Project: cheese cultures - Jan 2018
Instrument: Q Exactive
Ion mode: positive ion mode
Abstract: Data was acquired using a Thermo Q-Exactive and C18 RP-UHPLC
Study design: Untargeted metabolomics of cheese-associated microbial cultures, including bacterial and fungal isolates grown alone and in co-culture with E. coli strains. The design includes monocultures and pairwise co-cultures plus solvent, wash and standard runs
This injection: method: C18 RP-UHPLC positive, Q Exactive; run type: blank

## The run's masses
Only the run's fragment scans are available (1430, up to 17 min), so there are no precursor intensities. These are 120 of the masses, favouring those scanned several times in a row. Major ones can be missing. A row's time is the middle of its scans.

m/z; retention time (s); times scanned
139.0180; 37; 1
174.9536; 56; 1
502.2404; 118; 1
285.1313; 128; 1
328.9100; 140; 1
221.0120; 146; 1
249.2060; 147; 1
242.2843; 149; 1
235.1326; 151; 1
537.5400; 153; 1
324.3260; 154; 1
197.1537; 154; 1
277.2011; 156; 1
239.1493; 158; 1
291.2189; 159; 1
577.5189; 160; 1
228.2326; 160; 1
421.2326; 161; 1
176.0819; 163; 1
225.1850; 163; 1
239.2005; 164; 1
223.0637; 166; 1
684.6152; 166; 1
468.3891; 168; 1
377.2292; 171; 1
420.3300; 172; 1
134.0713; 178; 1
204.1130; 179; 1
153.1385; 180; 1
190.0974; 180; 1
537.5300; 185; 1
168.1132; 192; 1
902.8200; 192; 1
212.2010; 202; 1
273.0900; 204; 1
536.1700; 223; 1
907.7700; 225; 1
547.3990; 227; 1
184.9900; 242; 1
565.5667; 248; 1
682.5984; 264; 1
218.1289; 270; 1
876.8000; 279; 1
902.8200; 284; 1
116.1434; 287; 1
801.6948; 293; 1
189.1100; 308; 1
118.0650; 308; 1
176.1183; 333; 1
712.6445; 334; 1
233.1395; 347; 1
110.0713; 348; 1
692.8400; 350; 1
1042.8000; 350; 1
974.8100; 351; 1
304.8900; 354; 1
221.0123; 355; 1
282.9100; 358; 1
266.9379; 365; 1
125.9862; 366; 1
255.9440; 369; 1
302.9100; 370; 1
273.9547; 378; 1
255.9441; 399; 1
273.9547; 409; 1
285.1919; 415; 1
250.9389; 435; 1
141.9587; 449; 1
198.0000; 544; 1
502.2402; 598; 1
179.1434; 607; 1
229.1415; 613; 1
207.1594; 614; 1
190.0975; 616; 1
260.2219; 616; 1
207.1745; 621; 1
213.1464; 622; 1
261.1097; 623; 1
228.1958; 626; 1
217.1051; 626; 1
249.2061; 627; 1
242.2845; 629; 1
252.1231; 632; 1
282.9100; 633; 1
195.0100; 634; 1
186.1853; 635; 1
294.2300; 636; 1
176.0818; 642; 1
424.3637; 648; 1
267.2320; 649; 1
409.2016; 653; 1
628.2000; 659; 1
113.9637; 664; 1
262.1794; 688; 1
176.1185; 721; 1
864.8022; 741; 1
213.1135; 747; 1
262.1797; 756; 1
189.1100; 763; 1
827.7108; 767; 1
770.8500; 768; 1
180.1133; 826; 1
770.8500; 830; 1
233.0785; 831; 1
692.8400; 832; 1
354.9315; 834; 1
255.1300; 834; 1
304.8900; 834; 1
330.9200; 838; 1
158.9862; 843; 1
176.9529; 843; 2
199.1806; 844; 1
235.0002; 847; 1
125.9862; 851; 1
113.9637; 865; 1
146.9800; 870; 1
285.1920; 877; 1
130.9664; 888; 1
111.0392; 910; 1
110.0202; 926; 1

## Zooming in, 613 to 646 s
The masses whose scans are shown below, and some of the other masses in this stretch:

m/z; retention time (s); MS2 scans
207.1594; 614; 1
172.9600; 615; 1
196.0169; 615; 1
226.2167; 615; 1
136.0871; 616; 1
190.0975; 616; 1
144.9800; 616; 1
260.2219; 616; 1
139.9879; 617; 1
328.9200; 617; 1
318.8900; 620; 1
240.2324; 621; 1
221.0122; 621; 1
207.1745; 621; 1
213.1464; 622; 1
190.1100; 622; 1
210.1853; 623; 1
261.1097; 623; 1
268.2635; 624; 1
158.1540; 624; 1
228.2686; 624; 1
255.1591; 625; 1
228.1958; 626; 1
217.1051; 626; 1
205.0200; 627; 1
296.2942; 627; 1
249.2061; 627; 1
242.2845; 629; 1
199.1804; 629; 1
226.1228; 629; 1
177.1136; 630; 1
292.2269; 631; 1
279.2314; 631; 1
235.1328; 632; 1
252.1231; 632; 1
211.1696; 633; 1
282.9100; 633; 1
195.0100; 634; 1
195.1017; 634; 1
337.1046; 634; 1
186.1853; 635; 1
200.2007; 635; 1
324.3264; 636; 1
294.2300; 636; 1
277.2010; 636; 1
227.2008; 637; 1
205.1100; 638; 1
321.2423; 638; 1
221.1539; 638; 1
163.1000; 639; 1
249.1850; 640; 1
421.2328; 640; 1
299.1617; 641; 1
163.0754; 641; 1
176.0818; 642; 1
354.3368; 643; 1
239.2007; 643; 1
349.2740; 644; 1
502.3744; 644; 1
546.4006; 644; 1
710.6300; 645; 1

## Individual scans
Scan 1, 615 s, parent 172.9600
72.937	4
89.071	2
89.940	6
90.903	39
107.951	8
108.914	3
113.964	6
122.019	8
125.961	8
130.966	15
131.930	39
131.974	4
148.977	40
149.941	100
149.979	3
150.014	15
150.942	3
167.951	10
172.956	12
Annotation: Likely inorganic or metal-containing ion. Confidence 0.80.

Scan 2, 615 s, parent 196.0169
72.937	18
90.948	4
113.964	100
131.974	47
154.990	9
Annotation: Likely inorganic or metal-containing ion. Confidence 0.80.

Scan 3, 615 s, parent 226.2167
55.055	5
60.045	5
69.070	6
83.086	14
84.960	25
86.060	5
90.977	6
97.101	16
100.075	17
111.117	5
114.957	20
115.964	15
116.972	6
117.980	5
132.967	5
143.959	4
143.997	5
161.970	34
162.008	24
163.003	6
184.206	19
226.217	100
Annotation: Best ion formula, uncertain: C14H28NO+. The call may need more than this one scan.

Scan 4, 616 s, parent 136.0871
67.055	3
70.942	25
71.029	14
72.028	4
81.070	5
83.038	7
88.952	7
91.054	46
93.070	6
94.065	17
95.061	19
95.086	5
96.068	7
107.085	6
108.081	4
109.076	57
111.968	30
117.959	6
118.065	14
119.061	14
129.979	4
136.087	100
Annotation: Composition C7H10N3+; not identified further.

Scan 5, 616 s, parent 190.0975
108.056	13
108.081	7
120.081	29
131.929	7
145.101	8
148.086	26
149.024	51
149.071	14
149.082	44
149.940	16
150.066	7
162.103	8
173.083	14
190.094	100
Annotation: Neutral losses: CO to 162.103, C2H2O to 148.086. Fragments with one fitting formula: 162.103 C9H12N3+, 149.082 C7H9N4+, 148.086 C8H10N3+, 145.101 C11H13+, 120.081 C8H10N+, 108.081 C7H10N+, 108.056 C5H6N3+. Possible markers: 120.081 (phenylalanine immonium). No formula scored well. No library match.

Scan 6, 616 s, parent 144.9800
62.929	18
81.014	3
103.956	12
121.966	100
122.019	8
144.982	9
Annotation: Likely inorganic or metal-containing ion. Confidence 0.80.

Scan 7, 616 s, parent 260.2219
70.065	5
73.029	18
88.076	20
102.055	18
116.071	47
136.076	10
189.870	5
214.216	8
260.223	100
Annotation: [M+H]+ of C14H29NO3; a weak lead is CCCCCCCCCCNC(C(=O)O)C(C)O or something close to it. Confidence 0.69.
Annotated peaks: 260.223 C14H30NO3+ (precursor); 214.216 C13H28NO+ (loss of CH2O2); 116.071 C5H10NO2+ (loss of C9H20O); 102.055 C4H8NO2+ (loss of C10H22O); 88.076 C4H10NO+ (loss of C10H20O2); 73.029 C3H5O2+ (loss of C11H25NO); 70.065 C4H8N+ (loss of C10H22O3)
Possible structures for C14H29NO3 [M+H]+ (probability): CCCCCCCCCCNC(C(=O)O)C(C)O 0.19; CCCCCCCCC(C)NC(C(=O)O)C(C)O 0.04; none of these 0.77

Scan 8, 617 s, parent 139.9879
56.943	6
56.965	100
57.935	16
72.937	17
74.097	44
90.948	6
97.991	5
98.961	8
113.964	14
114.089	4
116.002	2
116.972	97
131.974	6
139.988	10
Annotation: Likely inorganic or metal-containing ion. Confidence 0.80.

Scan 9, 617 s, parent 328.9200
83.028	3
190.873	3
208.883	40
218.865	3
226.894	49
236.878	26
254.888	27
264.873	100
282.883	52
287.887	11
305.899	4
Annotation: Likely inorganic or metal-containing ion. Confidence 0.80.

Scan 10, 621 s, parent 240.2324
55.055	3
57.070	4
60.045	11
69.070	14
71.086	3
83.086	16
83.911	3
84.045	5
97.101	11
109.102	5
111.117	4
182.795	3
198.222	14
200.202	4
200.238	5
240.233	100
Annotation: Composition C15H30NO+; not identified further. Confidence 1.00.
Annotated peaks: 240.233 C15H30NO+ (precursor); 200.202 C12H26NO+ (loss of C3H4); 198.222 C13H28N+ (loss of C2H2O); 111.117 C8H15+ (loss of C7H15NO); 109.102 C8H13+ (loss of C7H17NO); 97.101 C7H13+ (loss of C8H17NO); 84.045 C4H6NO+ (loss of C11H24); 83.086 C6H11+ (loss of C9H19NO); 71.086 C5H11+ (loss of C10H19NO); 69.070 C5H9+ (loss of C10H21NO); 60.045 C2H6NO+ (loss of C13H24); 57.070 C4H9+ (loss of C11H21NO); 55.055 C4H7+ (loss of C11H23NO)

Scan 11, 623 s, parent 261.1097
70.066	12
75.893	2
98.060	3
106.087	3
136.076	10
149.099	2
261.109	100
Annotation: Fragments with one fitting formula: 136.076 C8H10NO+, 106.087 C4H12NO2+, 98.060 C5H8NO+, 70.066 C4H8N+. Possible markers: 136.076 (tyrosine immonium), 70.066 (proline immonium). No formula scored well. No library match.

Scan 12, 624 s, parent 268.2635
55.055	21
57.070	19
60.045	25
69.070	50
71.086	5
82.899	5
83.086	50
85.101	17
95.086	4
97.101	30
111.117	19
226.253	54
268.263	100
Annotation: Composition C17H34NO+; not identified further. Confidence 1.00.
Annotated peaks: 268.263 C17H34NO+ (precursor); 226.253 C15H32N+ (loss of C2H2O); 111.117 C8H15+ (loss of C9H19NO); 97.101 C7H13+ (loss of C10H21NO); 95.086 C7H11+ (loss of C10H23NO); 85.101 C6H13+ (loss of C11H21NO); 83.086 C6H11+ (loss of C11H23NO); 71.086 C5H11+ (loss of C12H23NO); 69.070 C5H9+ (loss of C12H25NO); 60.045 C2H6NO+; 57.070 C4H9+; 55.055 C4H7+

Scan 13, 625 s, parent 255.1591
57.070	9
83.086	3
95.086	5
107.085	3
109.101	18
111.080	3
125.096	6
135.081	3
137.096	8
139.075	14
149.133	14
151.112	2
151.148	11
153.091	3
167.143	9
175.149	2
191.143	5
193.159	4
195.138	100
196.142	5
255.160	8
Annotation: Composition C14H23O4+; not identified further. Confidence 0.99.
Annotated peaks: 255.160 C14H23O4+ (precursor); 195.138 C12H19O2+ (loss of C2H4O2); 193.159 C13H21O+ (loss of CH2O3); 191.143 C13H19O+ (loss of CH2O2 + H2O); 167.143 C11H19O+ (loss of C3H4O3); 151.148 C11H19+ (loss of C3H4O4); 149.133 C11H17+ (loss of C3H6O4); 139.075 C8H11O2+ (loss of C6H12O2); 137.096 C9H13O+ (loss of C5H10O3); 125.096 C8H13O+ (loss of C6H10O3); 109.101 C8H13+ (loss of C6H10O4); 95.086 C7H11+ (loss of C7H12O4); 57.070 C4H9+ (loss of C10H14O4)

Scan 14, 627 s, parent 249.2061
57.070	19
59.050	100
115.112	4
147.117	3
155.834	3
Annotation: C13H29O4+; most likely C13H28O4 as [M+H]+. No structure assigned. Confidence 0.99. Class: Organooxygen compounds.
Annotated peaks: 59.050 C3H7O+ (loss of C10H22O3); 57.070 C4H9+ (loss of C9H20O4)
Possible structures for C13H28O4 [M+H]+ (probability): Tri(propylene glycol) butyl ether, CCCCOCC(C)OCC(C)OCC(C)O 0.11; 2-[2-(2-butoxypropoxy)propoxy]propan-1-ol, CCCCOC(C)COC(C)COC(C)CO 0.04; 3-[3-(3-butoxypropoxy)propoxy]propan-1-ol, CCCCOCCCOCCCOCCCO 0.03; none of these 0.82

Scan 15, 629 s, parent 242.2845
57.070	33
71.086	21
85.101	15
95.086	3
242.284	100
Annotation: Composition C16H36N+; not identified further. Confidence 1.00. Class: Organonitrogen compounds.
Annotated peaks: 242.284 C16H36N+ (precursor); 85.101 C6H13+ (loss of C10H23N); 71.086 C5H11+ (loss of C11H25N); 57.070 C4H9+ (loss of C12H27N)

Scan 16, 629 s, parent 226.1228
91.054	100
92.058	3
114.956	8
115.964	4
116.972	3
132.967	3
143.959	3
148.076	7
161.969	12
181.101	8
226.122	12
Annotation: Composition C15H16NO+; not identified further. Confidence 0.93.
Annotated peaks: 226.122 C15H16NO+ (precursor); 181.101 C14H13+ (loss of CH3NO); 148.076 C9H10NO+ (loss of C6H6); 91.054 C7H7+ (loss of C8H9NO)

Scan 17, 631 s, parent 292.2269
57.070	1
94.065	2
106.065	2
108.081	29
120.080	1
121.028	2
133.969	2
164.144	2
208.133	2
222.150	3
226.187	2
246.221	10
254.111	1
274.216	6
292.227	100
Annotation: C18H30NO2+; most likely C18H29NO2 as [M+H]+. No structure assigned. Confidence 0.84.
Annotated peaks: 292.227 C18H30NO2+ (precursor); 274.216 C18H28NO+ (loss of H2O); 246.221 C17H28N+ (loss of CH2O2); 222.150 C13H20NO2+ (loss of C5H10); 208.133 C12H18NO2+ (loss of C6H12); 164.144 C11H18N+ (loss of C7H12O2); 121.028 C7H5O2+ (loss of C11H25N); 120.080 C8H10N+ (loss of C10H20O2); 108.081 C7H10N+ (loss of C11H20O2); 106.065 C7H8N+ (loss of C11H22O2); 94.065 C6H8N+ (loss of C12H22O2)

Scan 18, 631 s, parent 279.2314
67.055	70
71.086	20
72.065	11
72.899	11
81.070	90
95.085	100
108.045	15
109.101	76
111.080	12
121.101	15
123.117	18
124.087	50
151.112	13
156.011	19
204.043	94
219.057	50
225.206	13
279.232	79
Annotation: Composition C18H31O2+; not identified further. Confidence 0.95.
Annotated peaks: 279.232 C18H31O2+ (precursor); 151.112 C10H15O+ (loss of C8H16O); 123.117 C9H15+ (loss of C9H16O2); 121.101 C9H13+ (loss of C9H18O2); 111.080 C7H11O+ (loss of C11H20O); 109.101 C8H13+ (loss of C10H18O2); 95.085 C7H11+ (loss of C11H20O2); 81.070 C6H9+ (loss of C12H22O2); 71.086 C5H11+; 67.055 C5H7+

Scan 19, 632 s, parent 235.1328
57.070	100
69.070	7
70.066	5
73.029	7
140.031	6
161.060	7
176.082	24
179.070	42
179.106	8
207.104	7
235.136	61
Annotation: Neutral losses: C4H8 to 179.070. Ranked ion formulas (unconfirmed): C14H19O3+ 0.76. Under C14H19O3+: assigned ions: 179.106 C11H15O2+, 179.070 C10H11O3+, 161.060 C10H9O2+, 73.029 C3H5O2+, 69.070 C5H9+, 57.070 C4H9+. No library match.

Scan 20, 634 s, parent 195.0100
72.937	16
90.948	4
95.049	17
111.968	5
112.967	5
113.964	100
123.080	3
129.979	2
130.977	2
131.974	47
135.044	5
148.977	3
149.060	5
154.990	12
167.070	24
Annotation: Likely inorganic or metal-containing ion. Confidence 0.80.

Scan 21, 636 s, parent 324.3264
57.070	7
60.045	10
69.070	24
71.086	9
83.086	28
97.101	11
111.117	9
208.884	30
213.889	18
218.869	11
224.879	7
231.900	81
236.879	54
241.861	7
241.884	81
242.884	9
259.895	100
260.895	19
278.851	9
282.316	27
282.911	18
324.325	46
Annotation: Composition C21H42NO+; not identified further. This scan alone may not settle the call. Much of the strong signal is not assigned to this ion.

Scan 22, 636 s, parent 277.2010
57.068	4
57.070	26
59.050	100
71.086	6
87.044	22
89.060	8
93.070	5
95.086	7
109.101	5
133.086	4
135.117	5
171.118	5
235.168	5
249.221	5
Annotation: C14H29O5+; most likely C14H28O5 as [M+H]+. No structure assigned. Confidence 0.92.
Annotated peaks: 135.117 C10H15+; 133.086 C6H13O3+ (loss of C8H16O2); 109.101 C8H13+; 95.086 C7H11+; 93.070 C7H9+; 89.060 C4H9O2+ (loss of C10H20O3); 87.044 C4H7O2+ (loss of C10H22O3); 71.086 C5H11+; 59.050 C3H7O+; 57.070 C4H9+

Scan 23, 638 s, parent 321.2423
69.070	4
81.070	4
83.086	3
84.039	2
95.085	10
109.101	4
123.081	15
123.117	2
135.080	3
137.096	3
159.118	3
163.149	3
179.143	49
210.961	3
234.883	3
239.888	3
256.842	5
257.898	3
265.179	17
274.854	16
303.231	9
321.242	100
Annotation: Composition C20H33O3+; not identified further. Confidence 1.00.
Annotated peaks: 321.242 C20H33O3+ (precursor); 303.231 C20H31O2+ (loss of H2O); 265.179 C16H25O3+ (loss of C4H8); 179.143 C12H19O+ (loss of C8H14O2); 163.149 C12H19+ (loss of C8H14O3); 159.118 C12H15+ (loss of C8H18O3); 137.096 C9H13O+ (loss of C11H20O2); 135.080 C9H11O+ (loss of C11H22O2); 123.117 C9H15+ (loss of C11H18O3); 123.081 C8H11O+ (loss of C12H22O2); 109.101 C8H13+; 95.085 C7H11+; 83.086 C6H11+; 81.070 C6H9+; 69.070 C5H9+

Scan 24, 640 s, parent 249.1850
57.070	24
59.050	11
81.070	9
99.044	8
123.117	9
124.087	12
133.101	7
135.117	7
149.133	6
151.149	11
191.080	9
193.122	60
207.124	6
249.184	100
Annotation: C16H25O2+; most likely C16H24O2 as [M+H]+. No structure assigned. Confidence 0.94.
Annotated peaks: 249.184 C16H25O2+ (precursor); 193.122 C12H17O2+ (loss of C4H8); 151.149 C11H19+ (loss of C5H6O2); 149.133 C11H17+ (loss of C5H8O2); 135.117 C10H15+ (loss of C6H10O2); 133.101 C10H13+ (loss of C6H12O2); 123.117 C9H15+ (loss of C7H10O2); 99.044 C5H7O2+ (loss of C11H18); 81.070 C6H9+ (loss of C10H16O2); 59.050 C3H7O+ (loss of C13H18O); 57.070 C4H9+ (loss of C12H16O2)
Possible structures for C16H24O2 [M+H]+ (probability): 3',5'-Bis(tert-butyl)-4'-hydroxyacetophenone, CC(=O)c1cc(C(C)(C)C)c(O)c(C(C)(C)C)c1 0.31; none of these 0.69

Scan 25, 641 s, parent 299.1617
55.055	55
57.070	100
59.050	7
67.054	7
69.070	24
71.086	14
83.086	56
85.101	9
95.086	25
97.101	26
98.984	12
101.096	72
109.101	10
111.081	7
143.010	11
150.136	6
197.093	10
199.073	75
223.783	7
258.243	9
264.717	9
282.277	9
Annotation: [M+H]+ of C12H27O6P; best candidate, uncertain: Bis(2-butoxyethyl) hydrogen phosphate, CCCCOCCOP(=O)(O)OCCOCCCC. Confidence 0.62. Class: Organic phosphoric acids and derivatives.
Annotated peaks: 199.073 C6H16O5P+ (loss of C6H12O); 143.010 C2H8O5P+ (loss of C10H20O); 111.081 C7H11O+; 109.101 C8H13+; 101.096 C6H13O+ (loss of C6H15O5P); 98.984 H4O4P+; 97.101 C7H13+; 95.086 C7H11+; 85.101 C6H13+; 83.086 C6H11+; 71.086 C5H11+; 69.070 C5H9+; 67.054 C5H7+; 59.050 C3H7O+; 57.070 C4H9+; 55.055 C4H7+
Possible structures for C12H27O6P [M+H]+ (probability): Bis(2-butoxyethyl) hydrogen phosphate, CCCCOCCOP(=O)(O)OCCOCCCC 0.62; bis[2-(2-methylpropoxy)ethyl] hydrogen phosphate, CC(C)COCCOP(=O)(O)OCCOCC(C)C 0.05; none of these 0.33

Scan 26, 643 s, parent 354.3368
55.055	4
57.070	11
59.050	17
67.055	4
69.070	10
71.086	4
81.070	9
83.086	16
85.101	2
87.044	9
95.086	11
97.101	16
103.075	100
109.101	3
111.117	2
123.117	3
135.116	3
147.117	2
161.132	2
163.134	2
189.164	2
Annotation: Composition C22H44NO2+; not identified further. Confidence 0.99.
Annotated peaks: 103.075 C5H11O2+; 97.101 C7H13+; 95.086 C7H11+; 87.044 C4H7O2+; 83.086 C6H11+; 81.070 C6H9+; 69.070 C5H9+; 67.055 C5H7+; 59.050 C3H7O+; 57.070 C4H9+

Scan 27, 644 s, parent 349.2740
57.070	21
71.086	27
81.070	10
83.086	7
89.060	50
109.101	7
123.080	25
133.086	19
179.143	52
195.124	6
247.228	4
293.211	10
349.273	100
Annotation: Composition C22H37O3+; not identified further. Confidence 0.99.
Annotated peaks: 349.273 C22H37O3+ (precursor); 293.211 C18H29O3+ (loss of C4H8); 179.143 C12H19O+ (loss of C10H18O2); 123.080 C8H11O+; 109.101 C8H13+; 83.086 C6H11+; 81.070 C6H9+; 71.086 C5H11+; 57.070 C4H9+

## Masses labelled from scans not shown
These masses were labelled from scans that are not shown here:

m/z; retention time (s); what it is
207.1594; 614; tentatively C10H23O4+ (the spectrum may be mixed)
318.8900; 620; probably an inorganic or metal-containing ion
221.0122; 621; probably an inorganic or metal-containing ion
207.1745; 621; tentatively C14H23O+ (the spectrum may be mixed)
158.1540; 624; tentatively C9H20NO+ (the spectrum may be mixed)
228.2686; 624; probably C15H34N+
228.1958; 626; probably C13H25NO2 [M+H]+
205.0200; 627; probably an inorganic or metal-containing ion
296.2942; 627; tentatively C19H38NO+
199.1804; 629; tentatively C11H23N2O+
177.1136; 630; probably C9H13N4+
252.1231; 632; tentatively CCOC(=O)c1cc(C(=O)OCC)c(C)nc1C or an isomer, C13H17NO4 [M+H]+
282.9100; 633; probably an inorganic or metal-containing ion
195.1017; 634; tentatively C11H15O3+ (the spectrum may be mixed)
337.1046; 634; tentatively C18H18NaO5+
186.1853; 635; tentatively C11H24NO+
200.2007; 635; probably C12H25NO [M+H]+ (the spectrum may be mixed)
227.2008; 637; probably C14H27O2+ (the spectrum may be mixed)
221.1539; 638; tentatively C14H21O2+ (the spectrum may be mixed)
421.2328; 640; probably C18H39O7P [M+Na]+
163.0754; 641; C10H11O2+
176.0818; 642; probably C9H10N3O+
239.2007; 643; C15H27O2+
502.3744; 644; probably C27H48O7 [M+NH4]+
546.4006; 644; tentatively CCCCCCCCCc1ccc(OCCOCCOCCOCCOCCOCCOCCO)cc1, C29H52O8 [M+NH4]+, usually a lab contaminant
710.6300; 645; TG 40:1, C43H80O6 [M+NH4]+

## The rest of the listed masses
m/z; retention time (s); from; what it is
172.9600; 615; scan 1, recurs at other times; probably an inorganic or metal-containing ion (perhaps background, or a peak's tail)
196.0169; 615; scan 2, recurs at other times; probably an inorganic or metal-containing ion (perhaps background, or a peak's tail)
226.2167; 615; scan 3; tentatively C14H28NO+
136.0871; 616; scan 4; probably C7H10N3+
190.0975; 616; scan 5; unassigned
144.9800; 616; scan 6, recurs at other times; probably an inorganic or metal-containing ion (perhaps background, or a peak's tail)
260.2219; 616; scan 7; tentatively CCCCCCCCCCNC(C(=O)O)C(C)O or an isomer, C14H29NO3 [M+H]+
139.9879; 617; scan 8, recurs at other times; probably an inorganic or metal-containing ion (perhaps background, or a peak's tail)
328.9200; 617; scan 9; probably an inorganic or metal-containing ion
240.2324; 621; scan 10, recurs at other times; C15H30NO+ (perhaps background, or a peak's tail)
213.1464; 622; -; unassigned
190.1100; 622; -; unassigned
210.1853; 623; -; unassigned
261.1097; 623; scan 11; unassigned
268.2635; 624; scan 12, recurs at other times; C17H34NO+ (perhaps background, or a peak's tail)
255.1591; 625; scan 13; C14H23O4+
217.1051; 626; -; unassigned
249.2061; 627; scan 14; probably C13H28O4 [M+H]+
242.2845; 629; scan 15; C16H36N+
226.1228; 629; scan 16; C15H16NO+
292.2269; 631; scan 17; probably C18H29NO2 [M+H]+
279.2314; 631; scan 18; C18H31O2+
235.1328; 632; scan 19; unassigned
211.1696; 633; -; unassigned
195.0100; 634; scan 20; probably an inorganic or metal-containing ion
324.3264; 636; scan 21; probably C21H42NO+ (the spectrum may be mixed)
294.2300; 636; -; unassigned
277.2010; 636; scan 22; probably C14H28O5 [M+H]+
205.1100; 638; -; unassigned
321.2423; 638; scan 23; C20H33O3+
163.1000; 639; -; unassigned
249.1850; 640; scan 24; probably C16H24O2 [M+H]+
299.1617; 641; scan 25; tentatively Bis(2-butoxyethyl) hydrogen phosphate, C12H27O6P [M+H]+, usually a lab contaminant
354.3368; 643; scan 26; C22H44NO2+
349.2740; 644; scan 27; C22H37O3+